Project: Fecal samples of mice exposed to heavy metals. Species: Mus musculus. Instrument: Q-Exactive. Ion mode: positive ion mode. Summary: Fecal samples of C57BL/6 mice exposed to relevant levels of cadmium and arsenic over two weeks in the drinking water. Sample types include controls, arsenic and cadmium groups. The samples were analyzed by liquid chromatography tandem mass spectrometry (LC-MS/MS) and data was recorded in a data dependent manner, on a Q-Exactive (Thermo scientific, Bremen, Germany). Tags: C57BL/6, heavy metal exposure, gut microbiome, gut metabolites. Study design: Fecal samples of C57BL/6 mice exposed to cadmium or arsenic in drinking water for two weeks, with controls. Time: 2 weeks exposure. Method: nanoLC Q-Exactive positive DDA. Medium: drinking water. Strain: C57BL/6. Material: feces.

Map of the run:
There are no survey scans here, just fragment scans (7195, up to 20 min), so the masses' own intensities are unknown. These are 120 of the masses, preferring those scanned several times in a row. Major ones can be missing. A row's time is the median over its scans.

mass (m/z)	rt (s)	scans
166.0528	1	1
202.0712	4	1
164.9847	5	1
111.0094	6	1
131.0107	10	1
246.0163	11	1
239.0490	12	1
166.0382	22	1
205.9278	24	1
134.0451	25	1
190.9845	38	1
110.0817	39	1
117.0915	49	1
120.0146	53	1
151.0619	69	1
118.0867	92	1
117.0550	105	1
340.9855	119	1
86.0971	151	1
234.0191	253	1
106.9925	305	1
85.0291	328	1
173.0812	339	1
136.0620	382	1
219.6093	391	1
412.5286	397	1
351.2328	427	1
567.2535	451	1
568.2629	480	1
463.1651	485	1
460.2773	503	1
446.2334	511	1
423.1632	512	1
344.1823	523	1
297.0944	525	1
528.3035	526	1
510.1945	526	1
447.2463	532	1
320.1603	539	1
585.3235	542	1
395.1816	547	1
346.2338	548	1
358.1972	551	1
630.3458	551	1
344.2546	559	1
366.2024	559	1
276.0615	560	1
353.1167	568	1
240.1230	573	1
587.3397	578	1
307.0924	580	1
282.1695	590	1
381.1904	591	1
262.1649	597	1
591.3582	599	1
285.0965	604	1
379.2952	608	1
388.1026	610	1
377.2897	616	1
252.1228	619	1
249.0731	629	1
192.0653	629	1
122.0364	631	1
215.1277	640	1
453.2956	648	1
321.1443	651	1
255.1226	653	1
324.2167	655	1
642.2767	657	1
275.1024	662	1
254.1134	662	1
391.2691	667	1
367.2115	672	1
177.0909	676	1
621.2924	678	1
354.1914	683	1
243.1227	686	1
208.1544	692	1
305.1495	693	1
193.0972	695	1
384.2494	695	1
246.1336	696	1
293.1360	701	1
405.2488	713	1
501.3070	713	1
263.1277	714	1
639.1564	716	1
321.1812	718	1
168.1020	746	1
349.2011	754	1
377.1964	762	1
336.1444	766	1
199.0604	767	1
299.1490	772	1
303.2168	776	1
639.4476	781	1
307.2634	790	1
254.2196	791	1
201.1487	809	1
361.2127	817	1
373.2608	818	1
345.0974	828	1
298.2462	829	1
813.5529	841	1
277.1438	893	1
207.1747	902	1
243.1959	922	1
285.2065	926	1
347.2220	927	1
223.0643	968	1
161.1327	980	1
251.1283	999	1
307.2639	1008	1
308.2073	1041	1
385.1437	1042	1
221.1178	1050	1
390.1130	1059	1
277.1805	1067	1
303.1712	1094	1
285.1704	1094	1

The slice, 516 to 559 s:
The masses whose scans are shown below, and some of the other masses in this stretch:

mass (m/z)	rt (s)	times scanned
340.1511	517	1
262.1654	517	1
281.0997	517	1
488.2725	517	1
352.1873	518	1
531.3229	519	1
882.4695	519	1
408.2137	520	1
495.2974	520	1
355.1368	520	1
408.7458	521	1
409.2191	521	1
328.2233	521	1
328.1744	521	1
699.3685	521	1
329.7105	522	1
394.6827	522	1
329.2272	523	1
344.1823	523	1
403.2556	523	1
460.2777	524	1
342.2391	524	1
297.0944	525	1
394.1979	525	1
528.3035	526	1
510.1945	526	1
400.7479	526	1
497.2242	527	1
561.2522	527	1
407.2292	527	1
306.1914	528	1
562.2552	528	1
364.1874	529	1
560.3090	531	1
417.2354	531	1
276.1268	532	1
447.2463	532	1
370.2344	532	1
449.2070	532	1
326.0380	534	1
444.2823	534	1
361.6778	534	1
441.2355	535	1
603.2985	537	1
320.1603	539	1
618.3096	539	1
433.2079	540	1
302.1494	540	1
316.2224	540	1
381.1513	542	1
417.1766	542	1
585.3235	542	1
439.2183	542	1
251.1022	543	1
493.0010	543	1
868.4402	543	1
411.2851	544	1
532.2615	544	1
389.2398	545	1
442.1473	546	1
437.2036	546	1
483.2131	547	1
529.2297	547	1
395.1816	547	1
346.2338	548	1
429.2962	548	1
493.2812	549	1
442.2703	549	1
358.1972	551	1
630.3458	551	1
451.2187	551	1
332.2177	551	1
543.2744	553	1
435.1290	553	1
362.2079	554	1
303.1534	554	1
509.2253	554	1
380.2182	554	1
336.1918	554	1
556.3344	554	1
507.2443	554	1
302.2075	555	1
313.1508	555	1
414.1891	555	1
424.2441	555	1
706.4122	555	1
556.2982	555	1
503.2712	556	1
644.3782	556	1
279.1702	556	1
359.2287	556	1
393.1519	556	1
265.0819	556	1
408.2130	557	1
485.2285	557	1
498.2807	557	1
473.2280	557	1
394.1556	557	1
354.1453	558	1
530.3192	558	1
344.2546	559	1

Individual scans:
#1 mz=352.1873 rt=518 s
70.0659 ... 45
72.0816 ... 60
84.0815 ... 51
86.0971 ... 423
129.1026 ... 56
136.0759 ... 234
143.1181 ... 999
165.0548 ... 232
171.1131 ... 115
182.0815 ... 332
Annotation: Ion C17H26N3O5+, likely [M+H]+ of C17H25N3O5; structure open.
Peaks: 182.0815 C9H12NO3+ | 171.1131 C8H15N2O2+ | 165.0548 C9H9O3+ | 143.1181 C7H15N2O+ | 136.0759 C8H10NO+ | 129.1026 C6H13N2O+ | 86.0971 C5H12N+ | 84.0815 C5H10N+ | 72.0816 C4H10N+ | 70.0659 C4H8N+
Chance of each structure for C17H25N3O5 [M+H]+: Gly-Leu-Tyr, CC(C)CC(NC(=O)CN)C(=O)NC(Cc1ccc(O)cc1)C(=O)O (20%) | Gly-Ile-Tyr, CCC(C)C(NC(=O)CN)C(=O)NC(Cc1ccc(O)cc1)C(=O)O (12%) | none of these (68%)

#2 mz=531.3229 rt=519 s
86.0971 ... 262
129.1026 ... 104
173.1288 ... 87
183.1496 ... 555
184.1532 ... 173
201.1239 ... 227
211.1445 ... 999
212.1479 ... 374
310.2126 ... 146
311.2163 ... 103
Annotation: Ion C24H44N5O8+, likely [M+H]+ of C24H43N5O8; structure open. What was isolated is the M+1 isotope of that ion.

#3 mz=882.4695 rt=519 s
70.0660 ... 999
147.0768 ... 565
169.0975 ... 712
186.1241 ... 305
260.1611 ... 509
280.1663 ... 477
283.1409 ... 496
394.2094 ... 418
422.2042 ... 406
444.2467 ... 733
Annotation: Tentative composition C38H64N11O13+.
Peaks: 280.1663 C14H22N3O3+ | 260.1611 C11H22N3O4+ | 186.1241 C8H16N3O2+ | 169.0975 C8H13N2O2+ | 147.0768 C5H11N2O3+ | 70.0660 C4H8N+

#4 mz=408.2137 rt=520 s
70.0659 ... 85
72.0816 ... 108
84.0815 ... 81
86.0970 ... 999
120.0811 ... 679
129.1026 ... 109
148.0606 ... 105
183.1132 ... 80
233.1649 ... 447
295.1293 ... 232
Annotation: Ion C20H30N3O6+, likely [M+H]+ of C20H29N3O6; structure open.
Peaks: 295.1293 C14H19N2O5+ | 233.1649 C14H21N2O+ | 183.1132 C9H15N2O2+ | 148.0606 C5H10NO4+ | 129.1026 C6H13N2O+ | 120.0811 C8H10N+ | 86.0970 C5H12N+ | 84.0815 C5H10N+ | 72.0816 C4H10N+ | 70.0659 C4H8N+
Chance of each structure for C20H29N3O6 [M+H]+: Ile-Phe-Glu, CCC(C)C(N)C(=O)NC(Cc1ccccc1)C(=O)NC(CCC(=O)O)C(=O)O (17%) | Leu-Phe-Glu, CC(C)CC(N)C(=O)NC(Cc1ccccc1)C(=O)NC(CCC(=O)O)C(=O)O (12%) | none of these (71%)

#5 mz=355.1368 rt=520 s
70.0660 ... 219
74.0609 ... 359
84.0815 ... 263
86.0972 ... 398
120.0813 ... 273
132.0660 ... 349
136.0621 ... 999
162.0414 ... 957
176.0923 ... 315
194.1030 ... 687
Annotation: Ion C13H19N6O6+, likely [M+H]+ of C13H18N6O6; structure open.
Peaks: 194.1030 C7H16NO5+ | 176.0923 C7H14NO4+ | 136.0621 C5H6N5+ | 132.0660 C5H10NO3+ | 120.0813 C8H10N+ | 86.0972 C5H12N+ | 84.0815 C5H10N+ | 74.0609 C3H8NO+ | 70.0660 C4H8N+

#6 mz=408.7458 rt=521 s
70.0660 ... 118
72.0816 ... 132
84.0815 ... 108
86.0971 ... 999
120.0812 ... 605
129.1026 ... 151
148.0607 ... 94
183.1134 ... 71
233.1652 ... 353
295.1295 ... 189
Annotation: Fragments with one fitting formula: 120.0812 C8H10N+, 86.0971 C5H12N+, 84.0815 C5H10N+, 72.0816 C4H10N+, 70.0660 C4H8N+. No confident formula. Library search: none.

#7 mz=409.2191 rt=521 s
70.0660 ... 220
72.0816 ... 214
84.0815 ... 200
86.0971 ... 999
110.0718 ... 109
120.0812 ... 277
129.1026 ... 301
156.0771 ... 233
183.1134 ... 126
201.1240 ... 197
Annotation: Fragments with one fitting formula: 156.0771 C6H10N3O2+, 120.0812 C8H10N+, 86.0971 C5H12N+, 84.0815 C5H10N+, 72.0816 C4H10N+, 70.0660 C4H8N+. No confident formula. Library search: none.

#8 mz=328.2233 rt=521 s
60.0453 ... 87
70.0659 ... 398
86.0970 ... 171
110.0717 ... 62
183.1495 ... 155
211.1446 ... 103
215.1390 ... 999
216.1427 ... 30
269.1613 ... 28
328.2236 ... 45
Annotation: Ion C16H30N3O4+, likely [M+H]+ of C16H29N3O4; structure open.
Peaks: 328.2236 C16H30N3O4+ (precursor) | 215.1390 C10H19N2O3+ | 211.1446 C11H19N2O2+ | 183.1495 C10H19N2O+ | 110.0717 C5H8N3+ | 86.0970 C5H12N+ | 70.0659 C4H8N+ | 60.0453 C2H6NO+
Chance of each structure for C16H29N3O4 [M+H]+: Ile-Pro-Val, CCC(C)C(N)C(=O)N1CCCC1C(=O)NC(C(=O)O)C(C)C (28%) | Leu-Pro-Val, CC(C)CC(N)C(=O)N1CCCC1C(=O)NC(C(=O)O)C(C)C (10%) | CCC(C)C(NC(=O)C1CCCN1C(=O)C(N)C(C)C)C(=O)O (3%) | none of these (59%)

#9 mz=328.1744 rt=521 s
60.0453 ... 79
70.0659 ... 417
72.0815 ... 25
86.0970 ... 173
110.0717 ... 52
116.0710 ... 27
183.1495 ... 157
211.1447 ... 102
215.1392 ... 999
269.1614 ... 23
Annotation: Fragments with one fitting formula: 86.0970 C5H12N+, 70.0659 C4H8N+, 60.0453 C2H6NO+. No confident formula. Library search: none.

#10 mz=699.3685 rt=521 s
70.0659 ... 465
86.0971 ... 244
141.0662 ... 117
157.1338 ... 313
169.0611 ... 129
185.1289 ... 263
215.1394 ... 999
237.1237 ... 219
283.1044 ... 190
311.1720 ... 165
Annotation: Ion C30H51N8O11+, likely [M+H]+ of C30H50N8O11; structure open. A better scan would help confirm this.
Peaks: 237.1237 C12H17N2O3+ | 215.1394 C10H19N2O3+ | 185.1289 C9H17N2O2+ | 169.0611 C7H9N2O3+ | 157.1338 C8H17N2O+ | 141.0662 C6H9N2O2+ | 86.0971 C5H12N+ | 70.0659 C4H8N+

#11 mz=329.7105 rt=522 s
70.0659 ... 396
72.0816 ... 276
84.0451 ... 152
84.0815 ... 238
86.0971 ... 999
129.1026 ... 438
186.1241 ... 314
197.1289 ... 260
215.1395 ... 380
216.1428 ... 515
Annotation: Fragments with one fitting formula: 86.0971 C5H12N+, 84.0815 C5H10N+, 84.0451 C4H6NO+, 72.0816 C4H10N+, 70.0659 C4H8N+. No confident formula. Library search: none.

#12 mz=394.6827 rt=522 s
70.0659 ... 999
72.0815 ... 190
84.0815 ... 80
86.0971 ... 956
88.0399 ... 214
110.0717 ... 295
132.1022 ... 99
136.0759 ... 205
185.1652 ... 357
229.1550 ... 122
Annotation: Fragments with one fitting formula: 88.0399 C3H6NO2+, 86.0971 C5H12N+, 84.0815 C5H10N+, 72.0815 C4H10N+, 70.0659 C4H8N+. No confident formula. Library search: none.

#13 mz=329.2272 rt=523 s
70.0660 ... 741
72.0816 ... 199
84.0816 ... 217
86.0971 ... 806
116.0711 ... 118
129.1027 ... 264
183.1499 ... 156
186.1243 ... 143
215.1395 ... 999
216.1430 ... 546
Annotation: Fragments with one fitting formula: 116.0711 C5H10NO2+, 86.0971 C5H12N+, 84.0816 C5H10N+, 72.0816 C4H10N+, 70.0660 C4H8N+. No confident formula. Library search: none.

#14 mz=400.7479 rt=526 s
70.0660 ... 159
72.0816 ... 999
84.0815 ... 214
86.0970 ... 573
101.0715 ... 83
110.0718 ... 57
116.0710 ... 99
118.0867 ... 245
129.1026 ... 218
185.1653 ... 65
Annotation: Fragments with one fitting formula: 118.0867 C5H12NO2+, 116.0710 C5H10NO2+, 101.0715 C4H9N2O+, 86.0970 C5H12N+, 84.0815 C5H10N+, 72.0816 C4H10N+, 70.0660 C4H8N+. No confident formula. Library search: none.

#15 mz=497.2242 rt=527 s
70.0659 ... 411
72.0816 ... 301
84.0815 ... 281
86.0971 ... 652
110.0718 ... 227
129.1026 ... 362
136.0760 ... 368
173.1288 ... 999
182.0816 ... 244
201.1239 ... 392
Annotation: Tentative composition C22H33N4O9+.
Peaks: 201.1239 C9H17N2O3+ | 182.0816 C9H12NO3+ | 173.1288 C8H17N2O2+ | 136.0760 C8H10NO+ | 129.1026 C6H13N2O+ | 110.0718 C5H8N3+ | 86.0971 C5H12N+ | 84.0815 C5H10N+ | 72.0816 C4H10N+ | 70.0659 C4H8N+
Chance of each structure for C22H32N4O9 [M+H]+: CCC(C)C(NC(=O)C(N)CO)C(=O)NC(Cc1ccc(O)cc1)C(=O)NC(CC(=O)O)C(=O)O (10%) | CCC(C)C(NC(=O)C(N)CO)C(=O)NC(CC(=O)O)C(=O)NC(Cc1ccc(O)cc1)C(=O)O (in silico) (4%) | none of these (86%)

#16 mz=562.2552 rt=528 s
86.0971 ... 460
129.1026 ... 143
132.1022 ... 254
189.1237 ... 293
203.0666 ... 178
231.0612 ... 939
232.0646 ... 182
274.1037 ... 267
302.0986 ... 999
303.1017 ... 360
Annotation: Fragments with one fitting formula: 86.0971 C5H12N+. No confident formula. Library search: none.

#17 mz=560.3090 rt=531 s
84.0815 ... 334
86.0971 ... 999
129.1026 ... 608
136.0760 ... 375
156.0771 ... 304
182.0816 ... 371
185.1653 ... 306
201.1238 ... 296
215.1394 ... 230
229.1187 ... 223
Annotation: Fragments with one fitting formula: 156.0771 C6H10N3O2+, 86.0971 C5H12N+, 84.0815 C5H10N+. No confident formula. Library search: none.

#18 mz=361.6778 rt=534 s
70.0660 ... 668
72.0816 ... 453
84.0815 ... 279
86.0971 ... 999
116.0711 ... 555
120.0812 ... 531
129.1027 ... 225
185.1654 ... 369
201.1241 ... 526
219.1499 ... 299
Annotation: Fragments with one fitting formula: 120.0812 C8H10N+, 116.0711 C5H10NO2+, 86.0971 C5H12N+, 84.0815 C5H10N+, 72.0816 C4H10N+, 70.0660 C4H8N+. No confident formula. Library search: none.

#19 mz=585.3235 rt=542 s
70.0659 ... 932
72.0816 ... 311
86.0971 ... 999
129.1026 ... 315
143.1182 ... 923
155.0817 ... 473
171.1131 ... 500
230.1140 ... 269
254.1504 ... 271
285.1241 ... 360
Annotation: Fragments with one fitting formula: 86.0971 C5H12N+, 72.0816 C4H10N+, 70.0659 C4H8N+. No confident formula. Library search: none.

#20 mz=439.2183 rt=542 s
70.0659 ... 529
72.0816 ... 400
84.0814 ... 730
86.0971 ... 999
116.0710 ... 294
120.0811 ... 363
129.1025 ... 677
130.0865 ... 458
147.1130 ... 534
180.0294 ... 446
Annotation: Tentative composition C18H32N4NaO7+. Another ion of the same compound would help confirm this.
Peaks: 180.0294 C8H6NO4+ | 147.1130 C6H15N2O2+ | 130.0865 C6H12NO2+ | 129.1025 C6H13N2O+ | 120.0811 C8H10N+ | 116.0710 C5H10NO2+ | 86.0971 C5H12N+ | 84.0814 C5H10N+ | 72.0816 C4H10N+ | 70.0659 C4H8N+

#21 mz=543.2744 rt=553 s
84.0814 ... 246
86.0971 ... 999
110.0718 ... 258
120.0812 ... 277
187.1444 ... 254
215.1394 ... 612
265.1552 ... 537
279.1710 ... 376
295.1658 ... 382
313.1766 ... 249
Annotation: Fragments with one fitting formula: 120.0812 C8H10N+, 86.0971 C5H12N+, 84.0814 C5H10N+. Formula candidates: C26H43N2O8S+, score 0.15. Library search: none.

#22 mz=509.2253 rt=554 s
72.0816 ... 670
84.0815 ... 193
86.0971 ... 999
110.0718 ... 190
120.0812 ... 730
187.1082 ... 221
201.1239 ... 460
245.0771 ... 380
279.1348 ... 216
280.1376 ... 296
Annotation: Ion C23H33N4O9+, likely [M+H]+ of C23H32N4O9; structure open. Likely class: Polypeptides.
Peaks: 279.1348 C14H19N2O4+ | 245.0771 C9H13N2O6+ | 201.1239 C9H17N2O3+ | 187.1082 C8H15N2O3+ | 120.0812 C8H10N+ | 110.0718 C5H8N3+ | 86.0971 C5H12N+ | 84.0815 C5H10N+ | 72.0816 C4H10N+
Chance of each structure for C23H32N4O9 [M+H]+: CC(C)C(NC(=O)C(CC(=O)O)NC(=O)C(N)CCC(=O)O)C(=O)NC(Cc1ccccc1)C(=O)O (in silico) (17%) | none of these (83%)

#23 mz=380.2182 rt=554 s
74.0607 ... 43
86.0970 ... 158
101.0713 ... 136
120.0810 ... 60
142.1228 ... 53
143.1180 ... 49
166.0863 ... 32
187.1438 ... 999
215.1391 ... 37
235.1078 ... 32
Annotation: Ion C19H30N3O5+, likely [M+H]+ of C19H29N3O5; structure open.

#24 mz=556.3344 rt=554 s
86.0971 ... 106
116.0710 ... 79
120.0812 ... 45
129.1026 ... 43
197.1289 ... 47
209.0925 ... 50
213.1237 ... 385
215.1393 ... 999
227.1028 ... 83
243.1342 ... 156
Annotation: Tentative composition C26H46N5O8+. A better scan would help confirm this.
Peaks: 243.1342 C11H19N2O4+ | 227.1028 C10H15N2O4+ | 215.1393 C10H19N2O3+ | 213.1237 C10H17N2O3+ | 209.0925 C10H13N2O3+ | 197.1289 C10H17N2O2+ | 129.1026 C6H13N2O+ | 120.0812 C8H10N+ | 116.0710 C5H10NO2+ | 86.0971 C5H12N+

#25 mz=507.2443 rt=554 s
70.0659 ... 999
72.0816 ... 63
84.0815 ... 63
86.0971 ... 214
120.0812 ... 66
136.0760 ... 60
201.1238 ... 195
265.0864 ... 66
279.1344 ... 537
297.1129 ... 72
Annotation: Ion C24H35N4O8+, likely [M+H]+ of C24H34N4O8; structure open.
Peaks: 297.1129 C18H17O4+ | 279.1344 C14H19N2O4+ | 265.0864 C17H13O3+ | 201.1238 C9H17N2O3+ | 136.0760 C8H10NO+ | 120.0812 C8H10N+ | 86.0971 C5H12N+ | 84.0815 C5H10N+ | 72.0816 C4H10N+ | 70.0659 C4H8N+

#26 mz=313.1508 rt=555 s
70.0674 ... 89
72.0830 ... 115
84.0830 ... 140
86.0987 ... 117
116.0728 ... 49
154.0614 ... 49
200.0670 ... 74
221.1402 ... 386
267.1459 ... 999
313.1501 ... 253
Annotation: Tentative composition C13H21N4O5+.
Peaks: 313.1501 C13H21N4O5+ (precursor) | 267.1459 C12H19N4O3+ (CH2O2 lost) | 200.0670 C7H10N3O4+ | 154.0614 C6H8N3O2+

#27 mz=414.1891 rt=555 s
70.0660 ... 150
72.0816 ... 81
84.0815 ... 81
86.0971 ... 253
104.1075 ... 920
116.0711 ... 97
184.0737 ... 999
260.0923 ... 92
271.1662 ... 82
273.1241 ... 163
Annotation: Tentatively the lipid LPC 8:1;O2 (C16H32NO9P, [M+H]+).
Peaks: 184.0737 C5H15NO4P+ | 116.0711 C5H10NO2+ | 104.1075 C5H14NO+ | 86.0971 C5H12N+ | 84.0815 C5H10N+ | 72.0816 C4H10N+ | 70.0660 C4H8N+

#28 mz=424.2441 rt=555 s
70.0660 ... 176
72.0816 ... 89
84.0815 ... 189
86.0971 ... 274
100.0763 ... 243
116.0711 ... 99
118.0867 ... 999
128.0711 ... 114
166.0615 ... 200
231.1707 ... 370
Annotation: Ion C21H34N3O6+, likely [M+H]+ of C21H33N3O6; structure open. Likely class: Carboxylic acids and derivatives.
Peaks: 231.1707 C11H23N2O3+ | 166.0615 C7H8N3O2+ | 128.0711 C6H10NO2+ | 118.0867 C5H12NO2+ | 116.0711 C5H10NO2+ | 100.0763 C5H10NO+ | 86.0971 C5H12N+ | 84.0815 C5H10N+ | 72.0816 C4H10N+ | 70.0660 C4H8N+

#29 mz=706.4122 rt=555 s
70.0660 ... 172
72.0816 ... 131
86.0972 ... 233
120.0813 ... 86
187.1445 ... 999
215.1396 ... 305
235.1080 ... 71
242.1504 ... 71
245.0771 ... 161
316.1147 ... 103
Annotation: Fragments with one fitting formula: 120.0813 C8H10N+, 86.0972 C5H12N+, 72.0816 C4H10N+, 70.0660 C4H8N+. No confident formula. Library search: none.

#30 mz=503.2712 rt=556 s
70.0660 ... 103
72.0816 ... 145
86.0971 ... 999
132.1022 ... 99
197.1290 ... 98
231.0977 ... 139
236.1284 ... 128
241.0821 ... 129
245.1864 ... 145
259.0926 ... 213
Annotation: Tentative composition C22H39N4O9+.
Peaks: 259.0926 C10H15N2O6+ | 245.1864 C12H25N2O3+ | 241.0821 C10H13N2O5+ | 236.1284 C13H18NO3+ | 231.0977 C9H15N2O5+ | 197.1290 C10H17N2O2+ | 132.1022 C6H14NO2+ | 86.0971 C5H12N+ | 72.0816 C4H10N+ | 70.0660 C4H8N+
Chance of each structure for C22H38N4O9 [M+H]+: CC(C)CC(N)C(=O)NC(CCC(=O)O)C(=O)NC(CCC(=O)O)C(=O)NC(CC(C)C)C(=O)O (13%) | none of these (87%)

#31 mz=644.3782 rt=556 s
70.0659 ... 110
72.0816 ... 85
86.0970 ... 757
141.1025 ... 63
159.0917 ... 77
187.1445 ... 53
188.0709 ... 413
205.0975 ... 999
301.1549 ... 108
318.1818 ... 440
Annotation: Fragments with one fitting formula: 159.0917 C10H11N2+, 86.0970 C5H12N+, 72.0816 C4H10N+, 70.0659 C4H8N+. No confident formula. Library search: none.

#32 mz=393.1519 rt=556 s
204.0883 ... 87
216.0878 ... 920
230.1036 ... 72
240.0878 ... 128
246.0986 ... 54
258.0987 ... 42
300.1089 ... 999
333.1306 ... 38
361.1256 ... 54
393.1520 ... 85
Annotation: Tentatively COC(=O)NC(C(=O)OC)C(O)Cc1c(C)nc2n(C)c3nc[nH]c3c(=O)n12 (C16H20N6O6, [M+H]+).
Peaks: 393.1520 C16H21N6O6+ (precursor) | 361.1256 C15H17N6O5+ (CH4O lost) | 300.1089 C14H14N5O3+ (C2H7NO3 lost)
Chance of each structure for C16H20N6O6 [M+H]+: COC(=O)NC(C(=O)OC)C(O)Cc1c(C)nc2n(C)c3nc[nH]c3c(=O)n12 (67%) | COC(=O)NC(CC(O)c1c(C)nc2n(C)c3nc[nH]c3c(=O)n12)C(=O)OC (in silico) (3%) | none of these (30%)

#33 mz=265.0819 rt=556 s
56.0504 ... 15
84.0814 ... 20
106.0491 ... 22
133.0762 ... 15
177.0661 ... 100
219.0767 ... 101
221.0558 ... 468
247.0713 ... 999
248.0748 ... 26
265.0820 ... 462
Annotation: Tentative composition C12H13N2O5+. A better scan would help confirm this.
Peaks: 265.0820 C12H13N2O5+ (precursor) | 247.0713 C12H11N2O4+ (H2O lost) | 221.0558 C10H9N2O4+ (C2H4O lost) | 219.0767 C11H11N2O3+ (CH2O2 lost) | 177.0661 C9H9N2O2+ (C3H4O3 lost)

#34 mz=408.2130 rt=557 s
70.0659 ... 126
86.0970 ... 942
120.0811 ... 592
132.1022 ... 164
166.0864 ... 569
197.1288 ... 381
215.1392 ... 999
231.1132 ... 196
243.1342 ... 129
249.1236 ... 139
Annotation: Tentatively Glu-Ile-Phe, CCC(C)C(NC(=O)C(N)CCC(=O)O)C(=O)NC(Cc1ccccc1)C(=O)O or a related isomer (C20H29N3O6, [M+H]+).
Peaks: 249.1236 C13H17N2O3+ | 243.1342 C11H19N2O4+ | 231.1132 C13H15N2O2+ | 215.1392 C10H19N2O3+ | 197.1288 C10H17N2O2+ | 166.0864 C9H12NO2+ | 132.1022 C6H14NO2+ | 120.0811 C8H10N+ | 86.0970 C5H12N+ | 70.0659 C4H8N+

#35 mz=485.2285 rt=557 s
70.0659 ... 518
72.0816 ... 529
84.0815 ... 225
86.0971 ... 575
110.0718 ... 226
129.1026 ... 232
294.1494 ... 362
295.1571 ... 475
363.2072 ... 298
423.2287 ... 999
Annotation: Tentative composition C26H33N2O7+.
Peaks: 423.2287 C25H31N2O4+ (CH2O3 lost) | 363.2072 C23H27N2O2+ | 295.1571 C16H23O5+ | 294.1494 C19H20NO2+ | 129.1026 C6H13N2O+ | 86.0971 C5H12N+ | 84.0815 C5H10N+ | 72.0816 C4H10N+ | 70.0659 C4H8N+

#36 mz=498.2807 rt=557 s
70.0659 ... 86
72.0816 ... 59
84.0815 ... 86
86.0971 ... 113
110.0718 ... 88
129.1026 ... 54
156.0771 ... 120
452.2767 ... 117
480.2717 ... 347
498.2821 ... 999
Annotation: Tentative composition C24H40N3O8+. Likely class: Carboxylic acids and derivatives. A better scan would help confirm this.
Peaks: 498.2821 C24H40N3O8+ (precursor) | 480.2717 C24H38N3O7+ (H2O lost) | 452.2767 C23H38N3O6+ (CH2O2 lost) | 156.0771 C6H10N3O2+ | 129.1026 C6H13N2O+ | 110.0718 C5H8N3+ | 86.0971 C5H12N+ | 84.0815 C5H10N+ | 72.0816 C4H10N+ | 70.0659 C4H8N+

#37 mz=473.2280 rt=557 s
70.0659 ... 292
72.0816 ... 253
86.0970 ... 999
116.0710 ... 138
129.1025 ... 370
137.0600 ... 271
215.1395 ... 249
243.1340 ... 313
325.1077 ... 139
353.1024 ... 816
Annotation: Tentative composition C20H33N4O9+. A better scan would help confirm this.
Peaks: 243.1340 C11H19N2O4+ | 215.1395 C10H19N2O3+ | 137.0600 C8H9O2+ | 129.1025 C6H13N2O+ | 116.0710 C5H10NO2+ | 86.0970 C5H12N+ | 72.0816 C4H10N+ | 70.0659 C4H8N+

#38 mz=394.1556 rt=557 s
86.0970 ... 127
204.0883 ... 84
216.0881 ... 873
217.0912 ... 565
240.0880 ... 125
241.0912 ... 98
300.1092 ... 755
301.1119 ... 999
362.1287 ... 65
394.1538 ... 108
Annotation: Tentative composition C16H21N6O6+. What was isolated is the M+1 isotope of that ion.

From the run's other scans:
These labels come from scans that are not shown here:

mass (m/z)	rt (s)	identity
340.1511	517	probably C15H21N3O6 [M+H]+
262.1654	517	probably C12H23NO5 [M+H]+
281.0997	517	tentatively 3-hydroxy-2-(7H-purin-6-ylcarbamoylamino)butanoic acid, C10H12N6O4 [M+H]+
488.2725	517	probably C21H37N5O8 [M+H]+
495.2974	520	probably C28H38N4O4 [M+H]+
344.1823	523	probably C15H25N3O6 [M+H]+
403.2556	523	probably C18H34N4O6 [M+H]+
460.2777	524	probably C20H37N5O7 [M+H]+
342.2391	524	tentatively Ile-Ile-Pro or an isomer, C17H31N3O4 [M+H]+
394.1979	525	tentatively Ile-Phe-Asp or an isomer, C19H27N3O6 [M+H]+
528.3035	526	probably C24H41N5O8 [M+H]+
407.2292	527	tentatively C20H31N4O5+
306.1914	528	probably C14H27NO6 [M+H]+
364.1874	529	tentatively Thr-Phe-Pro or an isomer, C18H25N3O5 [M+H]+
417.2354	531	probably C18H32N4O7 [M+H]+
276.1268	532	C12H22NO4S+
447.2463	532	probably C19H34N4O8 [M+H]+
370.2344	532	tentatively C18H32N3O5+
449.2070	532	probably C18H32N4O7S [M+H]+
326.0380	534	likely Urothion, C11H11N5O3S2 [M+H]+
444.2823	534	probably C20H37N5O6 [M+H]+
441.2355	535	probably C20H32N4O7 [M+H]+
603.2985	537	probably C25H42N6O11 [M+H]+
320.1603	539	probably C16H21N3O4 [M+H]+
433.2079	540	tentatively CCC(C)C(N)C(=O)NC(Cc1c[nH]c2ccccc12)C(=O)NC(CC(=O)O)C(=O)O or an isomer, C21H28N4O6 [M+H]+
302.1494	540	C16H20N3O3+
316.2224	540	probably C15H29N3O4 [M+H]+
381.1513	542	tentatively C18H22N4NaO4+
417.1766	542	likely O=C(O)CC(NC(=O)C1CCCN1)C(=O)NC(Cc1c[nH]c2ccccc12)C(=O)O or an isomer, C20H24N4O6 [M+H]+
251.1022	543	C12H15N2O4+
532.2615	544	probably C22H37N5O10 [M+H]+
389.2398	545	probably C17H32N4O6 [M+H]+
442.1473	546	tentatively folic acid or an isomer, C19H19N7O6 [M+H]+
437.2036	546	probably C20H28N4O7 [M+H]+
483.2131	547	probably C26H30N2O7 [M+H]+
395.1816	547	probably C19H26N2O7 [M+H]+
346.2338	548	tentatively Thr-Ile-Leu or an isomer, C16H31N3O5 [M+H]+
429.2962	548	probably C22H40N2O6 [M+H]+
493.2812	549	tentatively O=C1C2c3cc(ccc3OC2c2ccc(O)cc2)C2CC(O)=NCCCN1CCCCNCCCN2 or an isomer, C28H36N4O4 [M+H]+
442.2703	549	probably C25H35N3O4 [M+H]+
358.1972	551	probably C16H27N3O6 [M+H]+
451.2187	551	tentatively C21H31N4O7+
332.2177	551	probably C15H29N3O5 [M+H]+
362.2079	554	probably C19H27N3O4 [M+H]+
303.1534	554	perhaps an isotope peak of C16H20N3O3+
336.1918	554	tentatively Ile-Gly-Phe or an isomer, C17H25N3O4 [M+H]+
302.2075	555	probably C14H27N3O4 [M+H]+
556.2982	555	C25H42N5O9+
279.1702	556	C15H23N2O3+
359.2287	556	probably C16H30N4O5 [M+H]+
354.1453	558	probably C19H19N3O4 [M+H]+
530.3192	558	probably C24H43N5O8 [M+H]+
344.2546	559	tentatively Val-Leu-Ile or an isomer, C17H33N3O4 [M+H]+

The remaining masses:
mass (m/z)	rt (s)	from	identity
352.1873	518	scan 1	probably C17H25N3O5 [M+H]+
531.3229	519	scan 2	perhaps an isotope peak of C24H44N5O8+
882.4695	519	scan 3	tentatively C38H64N11O13+
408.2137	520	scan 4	probably C20H29N3O6 [M+H]+
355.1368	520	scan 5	probably C13H18N6O6 [M+H]+
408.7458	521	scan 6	unassigned
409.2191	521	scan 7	unassigned
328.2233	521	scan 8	probably C16H29N3O4 [M+H]+
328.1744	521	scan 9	unassigned
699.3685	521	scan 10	probably C30H50N8O11 [M+H]+
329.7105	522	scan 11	unassigned
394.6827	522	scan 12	unassigned
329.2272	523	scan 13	unassigned
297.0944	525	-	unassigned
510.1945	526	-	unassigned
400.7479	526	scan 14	unassigned
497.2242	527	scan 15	tentatively C22H33N4O9+
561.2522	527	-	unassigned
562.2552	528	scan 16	unassigned
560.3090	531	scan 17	unassigned
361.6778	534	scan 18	unassigned
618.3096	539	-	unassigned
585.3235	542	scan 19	unassigned
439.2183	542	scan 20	tentatively C18H32N4NaO7+
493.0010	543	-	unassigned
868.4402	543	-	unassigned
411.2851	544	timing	probably [M+H-H2O]+ of the molecule that gives 429.2962 (C22H40N2O6)
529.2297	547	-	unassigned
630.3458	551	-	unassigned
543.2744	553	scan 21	unassigned
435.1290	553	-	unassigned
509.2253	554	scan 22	probably C23H32N4O9 [M+H]+
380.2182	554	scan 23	probably C19H29N3O5 [M+H]+
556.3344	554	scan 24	tentatively C26H46N5O8+
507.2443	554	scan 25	probably C24H34N4O8 [M+H]+
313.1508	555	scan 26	tentatively C13H21N4O5+
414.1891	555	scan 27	tentatively LPC 8:1;O2, C16H32NO9P [M+H]+
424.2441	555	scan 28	probably C21H33N3O6 [M+H]+
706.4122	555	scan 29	unassigned
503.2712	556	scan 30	tentatively C22H39N4O9+
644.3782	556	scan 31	unassigned
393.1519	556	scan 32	tentatively COC(=O)NC(C(=O)OC)C(O)Cc1c(C)nc2n(C)c3nc[nH]c3c(=O)n12, C16H20N6O6 [M+H]+
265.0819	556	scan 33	tentatively C12H13N2O5+
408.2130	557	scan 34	tentatively Glu-Ile-Phe or an isomer, C20H29N3O6 [M+H]+
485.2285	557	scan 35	tentatively C26H33N2O7+
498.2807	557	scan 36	tentatively C24H40N3O8+
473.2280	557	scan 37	tentatively C20H33N4O9+
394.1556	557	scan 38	perhaps an isotope peak of C16H21N6O6+

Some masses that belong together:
- At 548 s, 2 masses probably come from one molecule, C22H40N2O6: 429.2962 [M+H]+ and 411.2851 [M+H-H2O]+.